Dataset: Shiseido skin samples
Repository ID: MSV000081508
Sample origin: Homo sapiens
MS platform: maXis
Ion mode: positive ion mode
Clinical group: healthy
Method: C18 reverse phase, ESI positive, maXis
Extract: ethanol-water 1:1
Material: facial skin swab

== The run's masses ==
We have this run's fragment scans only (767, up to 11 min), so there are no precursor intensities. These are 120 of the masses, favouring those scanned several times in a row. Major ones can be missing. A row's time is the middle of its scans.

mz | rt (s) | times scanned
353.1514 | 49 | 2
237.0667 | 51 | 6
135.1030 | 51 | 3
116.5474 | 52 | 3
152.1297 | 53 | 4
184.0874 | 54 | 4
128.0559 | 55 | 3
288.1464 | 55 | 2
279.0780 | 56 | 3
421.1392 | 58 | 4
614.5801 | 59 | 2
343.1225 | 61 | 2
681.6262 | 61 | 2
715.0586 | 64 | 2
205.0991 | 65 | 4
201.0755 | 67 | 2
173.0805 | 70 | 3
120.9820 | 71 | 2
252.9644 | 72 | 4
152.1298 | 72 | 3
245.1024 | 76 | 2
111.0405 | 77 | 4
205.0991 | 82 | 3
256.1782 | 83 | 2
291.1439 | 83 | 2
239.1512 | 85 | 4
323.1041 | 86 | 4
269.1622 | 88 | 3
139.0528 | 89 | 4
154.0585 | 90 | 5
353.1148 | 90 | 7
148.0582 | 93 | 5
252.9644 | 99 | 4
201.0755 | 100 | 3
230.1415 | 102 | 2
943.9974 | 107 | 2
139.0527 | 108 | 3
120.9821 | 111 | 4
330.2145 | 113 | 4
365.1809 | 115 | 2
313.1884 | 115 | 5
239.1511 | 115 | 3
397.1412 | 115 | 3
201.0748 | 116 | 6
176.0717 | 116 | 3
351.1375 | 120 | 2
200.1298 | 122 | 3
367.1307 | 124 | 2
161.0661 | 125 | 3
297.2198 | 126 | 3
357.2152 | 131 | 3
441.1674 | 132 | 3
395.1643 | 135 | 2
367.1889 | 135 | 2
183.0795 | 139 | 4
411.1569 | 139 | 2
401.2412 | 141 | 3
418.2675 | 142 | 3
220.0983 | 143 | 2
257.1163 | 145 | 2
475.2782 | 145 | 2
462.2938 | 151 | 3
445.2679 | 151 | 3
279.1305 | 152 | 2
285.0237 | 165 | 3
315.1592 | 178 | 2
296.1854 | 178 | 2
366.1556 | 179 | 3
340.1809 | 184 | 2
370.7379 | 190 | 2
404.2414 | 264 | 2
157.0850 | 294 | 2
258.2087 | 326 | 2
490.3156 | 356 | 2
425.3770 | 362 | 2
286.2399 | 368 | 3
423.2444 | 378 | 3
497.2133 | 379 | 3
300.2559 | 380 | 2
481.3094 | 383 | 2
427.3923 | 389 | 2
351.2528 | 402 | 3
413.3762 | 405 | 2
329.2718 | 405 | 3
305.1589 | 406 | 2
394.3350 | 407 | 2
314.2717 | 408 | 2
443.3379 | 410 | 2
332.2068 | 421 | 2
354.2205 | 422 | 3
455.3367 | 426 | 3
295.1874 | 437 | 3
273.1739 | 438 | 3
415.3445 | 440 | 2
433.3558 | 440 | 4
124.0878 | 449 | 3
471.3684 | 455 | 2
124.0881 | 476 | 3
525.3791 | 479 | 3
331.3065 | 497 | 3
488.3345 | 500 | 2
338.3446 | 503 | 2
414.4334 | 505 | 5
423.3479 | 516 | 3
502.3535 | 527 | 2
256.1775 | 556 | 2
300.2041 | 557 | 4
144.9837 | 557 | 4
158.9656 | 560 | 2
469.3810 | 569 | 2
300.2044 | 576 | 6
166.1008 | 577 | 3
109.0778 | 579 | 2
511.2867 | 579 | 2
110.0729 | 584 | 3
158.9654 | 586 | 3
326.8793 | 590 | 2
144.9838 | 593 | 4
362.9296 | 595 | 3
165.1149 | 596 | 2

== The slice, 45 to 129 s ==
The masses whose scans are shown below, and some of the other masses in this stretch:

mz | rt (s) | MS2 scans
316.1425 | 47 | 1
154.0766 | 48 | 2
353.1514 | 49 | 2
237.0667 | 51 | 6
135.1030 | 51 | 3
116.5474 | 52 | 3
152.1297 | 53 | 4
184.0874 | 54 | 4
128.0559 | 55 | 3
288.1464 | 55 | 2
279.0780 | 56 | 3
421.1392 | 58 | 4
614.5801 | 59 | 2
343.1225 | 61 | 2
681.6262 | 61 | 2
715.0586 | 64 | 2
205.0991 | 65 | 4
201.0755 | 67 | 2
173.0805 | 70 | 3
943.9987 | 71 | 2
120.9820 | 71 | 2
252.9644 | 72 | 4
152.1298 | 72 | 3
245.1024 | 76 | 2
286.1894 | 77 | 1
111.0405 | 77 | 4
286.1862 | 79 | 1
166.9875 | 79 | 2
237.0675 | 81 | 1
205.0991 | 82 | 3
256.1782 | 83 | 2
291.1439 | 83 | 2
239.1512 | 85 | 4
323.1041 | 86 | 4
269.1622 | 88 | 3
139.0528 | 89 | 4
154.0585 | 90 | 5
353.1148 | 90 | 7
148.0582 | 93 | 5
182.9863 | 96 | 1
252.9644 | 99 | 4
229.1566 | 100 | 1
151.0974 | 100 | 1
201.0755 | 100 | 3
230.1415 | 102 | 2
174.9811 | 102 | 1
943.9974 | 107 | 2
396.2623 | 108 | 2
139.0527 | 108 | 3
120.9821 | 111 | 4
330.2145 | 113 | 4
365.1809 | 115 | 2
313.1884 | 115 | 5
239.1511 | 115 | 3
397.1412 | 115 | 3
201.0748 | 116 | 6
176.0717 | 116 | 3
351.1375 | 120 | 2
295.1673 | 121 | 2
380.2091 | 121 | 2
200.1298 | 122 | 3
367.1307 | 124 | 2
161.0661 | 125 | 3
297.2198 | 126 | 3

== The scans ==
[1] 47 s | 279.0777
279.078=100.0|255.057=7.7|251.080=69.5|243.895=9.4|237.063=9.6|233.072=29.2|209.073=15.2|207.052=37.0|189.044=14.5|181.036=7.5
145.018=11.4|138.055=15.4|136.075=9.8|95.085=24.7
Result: Tentative composition C16H11N2O3+. This scan alone may not settle the call.

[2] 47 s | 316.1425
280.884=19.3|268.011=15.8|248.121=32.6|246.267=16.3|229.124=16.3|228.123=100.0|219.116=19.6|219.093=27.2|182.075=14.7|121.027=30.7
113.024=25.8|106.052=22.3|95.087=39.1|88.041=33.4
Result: By mass alone: 113.024 C5H5O3+, 95.087 C7H11+, 88.041 C3H6NO2+. Ranked ion formulas (unconfirmed): C13H23N3O4P+, score 0.11.

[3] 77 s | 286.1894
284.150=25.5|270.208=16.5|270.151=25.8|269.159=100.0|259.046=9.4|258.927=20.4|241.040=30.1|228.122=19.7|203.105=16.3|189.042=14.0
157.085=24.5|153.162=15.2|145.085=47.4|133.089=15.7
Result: C11H28NO7+; most likely C11H24O7 as [M+NH4]+. No structure assigned. This scan alone may not settle the call.
Structure candidates for C11H24O7 [M+NH4]+, most likely first: 0.22 1,3-bis[2-(2-hydroxyethoxy)ethoxy]propan-2-ol, OCCOCCOCC(O)COCCOCCO | 0.08 OCCOCC(CO)(COCCO)COCCO | 0.04 COCC(O)COCC(O)COCC(O)COC | 0.03 COCC(CO)(CO)COCC(CO)(CO)CO | 0.03 OCCOCCOCCOCC(CO)(CO)CO | 0.60 none of these
Assigned peaks: 269.159 C11H25O7+ (loss of NH3) | 157.085 C8H13O3+ | 145.085 C7H13O3+

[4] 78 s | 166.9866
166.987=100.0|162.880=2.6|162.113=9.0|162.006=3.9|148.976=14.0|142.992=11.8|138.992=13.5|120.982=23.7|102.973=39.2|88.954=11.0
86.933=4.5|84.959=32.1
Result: Likely inorganic or metal-containing ion. This scan alone may not settle the call.

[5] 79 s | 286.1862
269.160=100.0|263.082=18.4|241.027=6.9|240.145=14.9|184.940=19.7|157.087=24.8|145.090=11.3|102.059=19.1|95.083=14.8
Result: C11H28NO7+; most likely C11H24O7 as [M+NH4]+. No structure assigned. This scan alone may not settle the call.
Structure candidates for C11H24O7 [M+NH4]+, most likely first: 0.12 2-[2-[2,3-bis(2-hydroxyethoxy)propoxy]ethoxy]ethanol, OCCOCCOCC(COCCO)OCCO | 0.12 1,3-bis[2-(2-hydroxyethoxy)ethoxy]propan-2-ol, OCCOCCOCC(O)COCCOCCO | 0.06 OCCOCC(CO)(COCCO)COCCO | 0.06 COCC(CO)(CO)COCC(CO)(CO)CO | 0.64 none of these
Assigned peaks: 269.160 C11H25O7+ (loss of NH3) | 240.145 C9H22NO6+ (loss of C2H6O) | 157.087 C8H13O3+

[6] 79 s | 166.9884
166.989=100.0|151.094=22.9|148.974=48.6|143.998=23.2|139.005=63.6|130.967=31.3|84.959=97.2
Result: Likely inorganic or metal-containing ion.

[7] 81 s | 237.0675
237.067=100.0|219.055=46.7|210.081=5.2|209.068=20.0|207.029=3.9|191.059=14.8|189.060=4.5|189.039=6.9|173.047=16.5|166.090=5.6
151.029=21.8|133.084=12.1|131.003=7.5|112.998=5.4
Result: C14H9N2O2+; most likely C14H8N2O2 as [M+H]+. No structure assigned. This scan alone may not settle the call.
Structure candidates for C14H8N2O2 [M+H]+, most likely first: 0.15 Quinolactacide, O=C1c2c([nH]c3ccccc3c2=O)-c2cccn21 | 0.03 O=c1[nH]c2cccc3c(=O)[nH]c4cccc1c4c23 | 0.82 none of these
Assigned peaks: 237.067 precursor | 191.059 C13H7N2+ (loss of CH2O2)

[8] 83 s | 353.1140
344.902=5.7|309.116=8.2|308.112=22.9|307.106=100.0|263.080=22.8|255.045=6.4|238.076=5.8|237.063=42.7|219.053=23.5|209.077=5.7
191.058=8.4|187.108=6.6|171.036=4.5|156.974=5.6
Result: Tentative composition C19H17N2O5+. This scan alone may not settle the call.
Assigned peaks: 307.106 C18H15N2O3+ (loss of CH2O2) | 263.080 C16H11N2O2+ (loss of C3H6O3)

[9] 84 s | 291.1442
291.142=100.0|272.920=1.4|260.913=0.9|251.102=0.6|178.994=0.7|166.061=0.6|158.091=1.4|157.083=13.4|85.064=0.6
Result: C11H24NaO7+; most likely C11H24O7 as [M+Na]+. No structure assigned. This ion alone may not settle the call.
Assigned peaks: 291.142 precursor | 157.083 C6H14NaO3+ (loss of C5H10O4) | 85.064 C5H9O+

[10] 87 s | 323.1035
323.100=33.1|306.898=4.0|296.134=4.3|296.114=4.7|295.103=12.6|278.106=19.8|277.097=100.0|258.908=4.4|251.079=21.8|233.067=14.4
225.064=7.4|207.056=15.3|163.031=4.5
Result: Tentative composition C18H15N2O4+. This scan alone may not settle the call.
Assigned peaks: 323.100 precursor | 277.097 C17H13N2O2+ (loss of CH2O2) | 251.079 C15H11N2O2+ (loss of C3H4O2) | 225.064 C13H9N2O2+ (loss of C5H6O2) | 207.056 C13H7N2O+ (loss of C5H8O3)

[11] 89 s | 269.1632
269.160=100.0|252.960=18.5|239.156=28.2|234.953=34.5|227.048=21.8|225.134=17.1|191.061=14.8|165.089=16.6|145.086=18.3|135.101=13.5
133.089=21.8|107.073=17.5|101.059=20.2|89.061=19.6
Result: By mass alone: 135.101 C6H15O3+, 89.061 C4H9O2+. Commonly read as 89.061 (polyethylene glycol unit), though other structures fit.

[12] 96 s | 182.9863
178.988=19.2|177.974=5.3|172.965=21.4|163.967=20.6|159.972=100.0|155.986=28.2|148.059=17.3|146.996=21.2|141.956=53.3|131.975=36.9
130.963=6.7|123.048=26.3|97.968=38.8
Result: Likely inorganic or metal-containing ion. This scan alone may not settle the call.

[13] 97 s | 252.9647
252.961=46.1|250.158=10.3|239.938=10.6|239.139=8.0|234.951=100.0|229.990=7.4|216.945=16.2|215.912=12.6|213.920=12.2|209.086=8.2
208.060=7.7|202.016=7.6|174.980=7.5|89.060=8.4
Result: Likely inorganic or metal-containing ion. This scan alone may not settle the call.

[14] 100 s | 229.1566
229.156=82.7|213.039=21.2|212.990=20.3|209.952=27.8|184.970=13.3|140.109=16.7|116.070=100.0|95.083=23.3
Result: C11H21N2O3+; most likely C11H20N2O3 as [M+H]+. No structure assigned. Class: Carboxylic acids and derivatives. This scan alone may not settle the call.
Assigned peaks: 229.156 precursor | 140.109 C8H14NO+ (loss of C3H7NO2) | 116.070 C5H10NO2+ (loss of C6H11NO)

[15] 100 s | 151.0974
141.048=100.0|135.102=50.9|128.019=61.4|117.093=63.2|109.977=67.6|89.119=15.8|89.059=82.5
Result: Composition C6H15O4+; not identified further. This scan alone may not settle the call.

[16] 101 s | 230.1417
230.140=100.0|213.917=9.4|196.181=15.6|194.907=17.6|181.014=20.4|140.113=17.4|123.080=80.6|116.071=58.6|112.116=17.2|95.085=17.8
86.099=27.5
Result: C11H20NO4+; most likely C11H19NO4 as [M+H]+. No structure assigned. This scan alone may not settle the call.
Assigned peaks: 230.140 precursor | 123.080 C8H11O+ (loss of C3H9NO3) | 116.071 C5H10NO2+ (loss of C6H10O2) | 95.085 C7H11+ (loss of C4H9NO4)

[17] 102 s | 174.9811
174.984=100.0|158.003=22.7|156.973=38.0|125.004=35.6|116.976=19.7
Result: Likely inorganic or metal-containing ion. This scan alone may not settle the call.

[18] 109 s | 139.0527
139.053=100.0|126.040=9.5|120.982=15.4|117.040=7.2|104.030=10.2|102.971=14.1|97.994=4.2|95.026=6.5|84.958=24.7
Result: Likely inorganic or metal-containing ion.

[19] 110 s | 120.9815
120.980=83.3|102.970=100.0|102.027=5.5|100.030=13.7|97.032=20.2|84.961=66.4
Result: Mass differences fit H2O to 102.970, 2 H2O to 84.961.

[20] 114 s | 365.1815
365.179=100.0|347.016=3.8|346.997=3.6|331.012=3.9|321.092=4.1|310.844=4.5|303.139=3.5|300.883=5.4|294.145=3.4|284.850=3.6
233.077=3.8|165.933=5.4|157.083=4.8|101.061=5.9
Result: By mass alone: 101.061 C5H9O2+.

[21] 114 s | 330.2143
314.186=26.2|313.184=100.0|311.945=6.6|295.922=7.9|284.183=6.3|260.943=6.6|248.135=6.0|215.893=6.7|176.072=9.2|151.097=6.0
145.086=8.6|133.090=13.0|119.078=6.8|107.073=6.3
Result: No annotation.

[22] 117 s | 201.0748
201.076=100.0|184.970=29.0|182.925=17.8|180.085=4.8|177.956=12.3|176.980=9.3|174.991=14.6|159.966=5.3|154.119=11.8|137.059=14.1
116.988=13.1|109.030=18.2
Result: Likely inorganic or metal-containing ion. This scan alone may not settle the call.

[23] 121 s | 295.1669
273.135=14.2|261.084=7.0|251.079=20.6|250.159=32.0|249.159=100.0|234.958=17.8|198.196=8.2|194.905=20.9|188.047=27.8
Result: Mass differences fit CH2O2 to 249.159. Ranked ion formulas (unconfirmed): C15H23N2O4+, score 0.15.

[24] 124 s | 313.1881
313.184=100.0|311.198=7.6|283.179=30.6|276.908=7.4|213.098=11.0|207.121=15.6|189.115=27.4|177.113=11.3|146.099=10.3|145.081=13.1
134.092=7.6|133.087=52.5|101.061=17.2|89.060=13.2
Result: Composition C13H29O8+; not identified further. This scan alone may not settle the call.

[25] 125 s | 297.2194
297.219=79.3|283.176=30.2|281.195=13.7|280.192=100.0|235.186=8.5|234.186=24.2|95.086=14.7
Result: Likely NCC1CCC(C(=O)NCC2CCC(C(=O)O)CC2)CC1 (C16H28N2O3, [M+H]+). Class: Carboxylic acids and derivatives.
Structure candidates for C16H28N2O3 [M+H]+, most likely first: 0.72 NCC1CCC(C(=O)NCC2CCC(C(=O)O)CC2)CC1 | 0.28 none of these
Assigned peaks: 297.219 precursor | 280.192 C16H26NO3+ (loss of NH3) | 234.186 C15H24NO+ (loss of CH5NO2) | 95.086 C7H11+

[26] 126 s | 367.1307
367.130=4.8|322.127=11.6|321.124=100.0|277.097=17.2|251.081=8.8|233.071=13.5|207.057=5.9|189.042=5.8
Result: Mass differences fit CH2O2 to 321.124. Ranked ion formulas (unconfirmed): C17H23N2O5S+, score 0.29.

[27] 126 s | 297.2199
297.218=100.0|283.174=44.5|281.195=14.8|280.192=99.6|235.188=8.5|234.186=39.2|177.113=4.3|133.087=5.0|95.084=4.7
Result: Likely NCC1CCC(C(=O)NCC2CCC(C(=O)O)CC2)CC1 (C16H28N2O3, [M+H]+). Class: Carboxylic acids and derivatives.
Structure candidates for C16H28N2O3 [M+H]+, most likely first: 0.72 NCC1CCC(C(=O)NCC2CCC(C(=O)O)CC2)CC1 | 0.28 none of these
Assigned peaks: 297.218 precursor | 280.192 C16H26NO3+ (loss of NH3) | 234.186 C15H24NO+ (loss of CH5NO2) | 95.084 C7H11+

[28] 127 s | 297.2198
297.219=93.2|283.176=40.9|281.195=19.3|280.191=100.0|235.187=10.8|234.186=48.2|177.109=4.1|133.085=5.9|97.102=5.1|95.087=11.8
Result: Likely NCC1CCC(C(=O)NCC2CCC(C(=O)O)CC2)CC1 (C16H28N2O3, [M+H]+). Class: Carboxylic acids and derivatives.
Structure candidates for C16H28N2O3 [M+H]+, most likely first: 0.71 NCC1CCC(C(=O)NCC2CCC(C(=O)O)CC2)CC1 | 0.29 none of these
Assigned peaks: 297.219 precursor | 280.191 C16H26NO3+ (loss of NH3) | 234.186 C15H24NO+ (loss of CH5NO2) | 97.102 C7H13+ | 95.087 C7H11+

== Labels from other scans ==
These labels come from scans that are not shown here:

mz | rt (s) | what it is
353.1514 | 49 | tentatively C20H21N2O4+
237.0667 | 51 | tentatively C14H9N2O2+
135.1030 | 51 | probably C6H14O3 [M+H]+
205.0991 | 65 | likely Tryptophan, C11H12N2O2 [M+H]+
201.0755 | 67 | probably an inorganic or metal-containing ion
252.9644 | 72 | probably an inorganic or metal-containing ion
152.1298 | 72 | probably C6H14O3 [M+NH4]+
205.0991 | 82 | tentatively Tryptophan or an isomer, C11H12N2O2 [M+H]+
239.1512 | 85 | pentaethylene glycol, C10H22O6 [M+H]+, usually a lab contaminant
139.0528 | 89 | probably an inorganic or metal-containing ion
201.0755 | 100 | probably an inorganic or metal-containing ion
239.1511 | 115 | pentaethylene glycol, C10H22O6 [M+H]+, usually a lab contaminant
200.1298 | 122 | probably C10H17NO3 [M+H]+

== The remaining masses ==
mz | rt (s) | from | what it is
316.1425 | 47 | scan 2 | no label
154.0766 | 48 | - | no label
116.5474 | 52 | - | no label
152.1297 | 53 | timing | probably [M+NH4]+ of the molecule that gives 135.1030 (C6H14O3)
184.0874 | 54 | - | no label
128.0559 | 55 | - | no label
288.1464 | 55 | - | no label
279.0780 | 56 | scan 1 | tentatively C16H11N2O3+
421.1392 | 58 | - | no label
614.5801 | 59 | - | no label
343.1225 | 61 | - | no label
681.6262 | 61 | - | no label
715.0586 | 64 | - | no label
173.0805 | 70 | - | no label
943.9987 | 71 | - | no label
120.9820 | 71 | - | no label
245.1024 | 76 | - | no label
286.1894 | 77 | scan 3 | probably C11H24O7 [M+NH4]+
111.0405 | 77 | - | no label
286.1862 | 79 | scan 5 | probably C11H24O7 [M+NH4]+
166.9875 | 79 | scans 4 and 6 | probably an inorganic or metal-containing ion
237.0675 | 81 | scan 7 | probably C14H8N2O2 [M+H]+
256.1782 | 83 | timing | probably [M+NH4]+ of the molecule that gives 239.1512 (pentaethylene glycol), usually a lab contaminant
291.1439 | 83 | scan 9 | probably C11H24O7 [M+Na]+
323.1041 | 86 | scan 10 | tentatively C18H15N2O4+
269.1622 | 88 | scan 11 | no label
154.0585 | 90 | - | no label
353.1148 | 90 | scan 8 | tentatively C19H17N2O5+
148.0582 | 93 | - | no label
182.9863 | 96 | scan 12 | probably an inorganic or metal-containing ion
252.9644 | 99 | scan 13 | probably an inorganic or metal-containing ion
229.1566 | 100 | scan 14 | probably C11H20N2O3 [M+H]+
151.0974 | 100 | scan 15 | probably C6H15O4+
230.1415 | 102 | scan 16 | probably C11H19NO4 [M+H]+
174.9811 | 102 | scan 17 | probably an inorganic or metal-containing ion
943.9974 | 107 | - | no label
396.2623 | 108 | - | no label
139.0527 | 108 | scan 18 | probably an inorganic or metal-containing ion, in a PEG-type series, so probably a contaminant
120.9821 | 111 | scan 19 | no label
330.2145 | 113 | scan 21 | no label
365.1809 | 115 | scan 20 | no label
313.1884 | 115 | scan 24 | probably C13H29O8+
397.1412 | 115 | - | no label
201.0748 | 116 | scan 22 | probably an inorganic or metal-containing ion
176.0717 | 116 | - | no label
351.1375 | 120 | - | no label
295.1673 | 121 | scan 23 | no label
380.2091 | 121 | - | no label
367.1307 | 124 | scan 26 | no label
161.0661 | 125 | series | likely an ethoxylated polymer, in a series with steps of C2H4O
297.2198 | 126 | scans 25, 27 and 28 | likely NCC1CCC(C(=O)NCC2CCC(C(=O)O)CC2)CC1, C16H28N2O3 [M+H]+

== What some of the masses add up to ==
- At 51 s, 2 masses probably come from one molecule, C6H14O3: 135.1030 [M+H]+ and 152.1297 [M+NH4]+.
- At 85 s, 2 masses probably come from one molecule, pentaethylene glycol (C10H22O6), usually a lab contaminant: 239.1512 [M+H]+ and 256.1782 [M+NH4]+.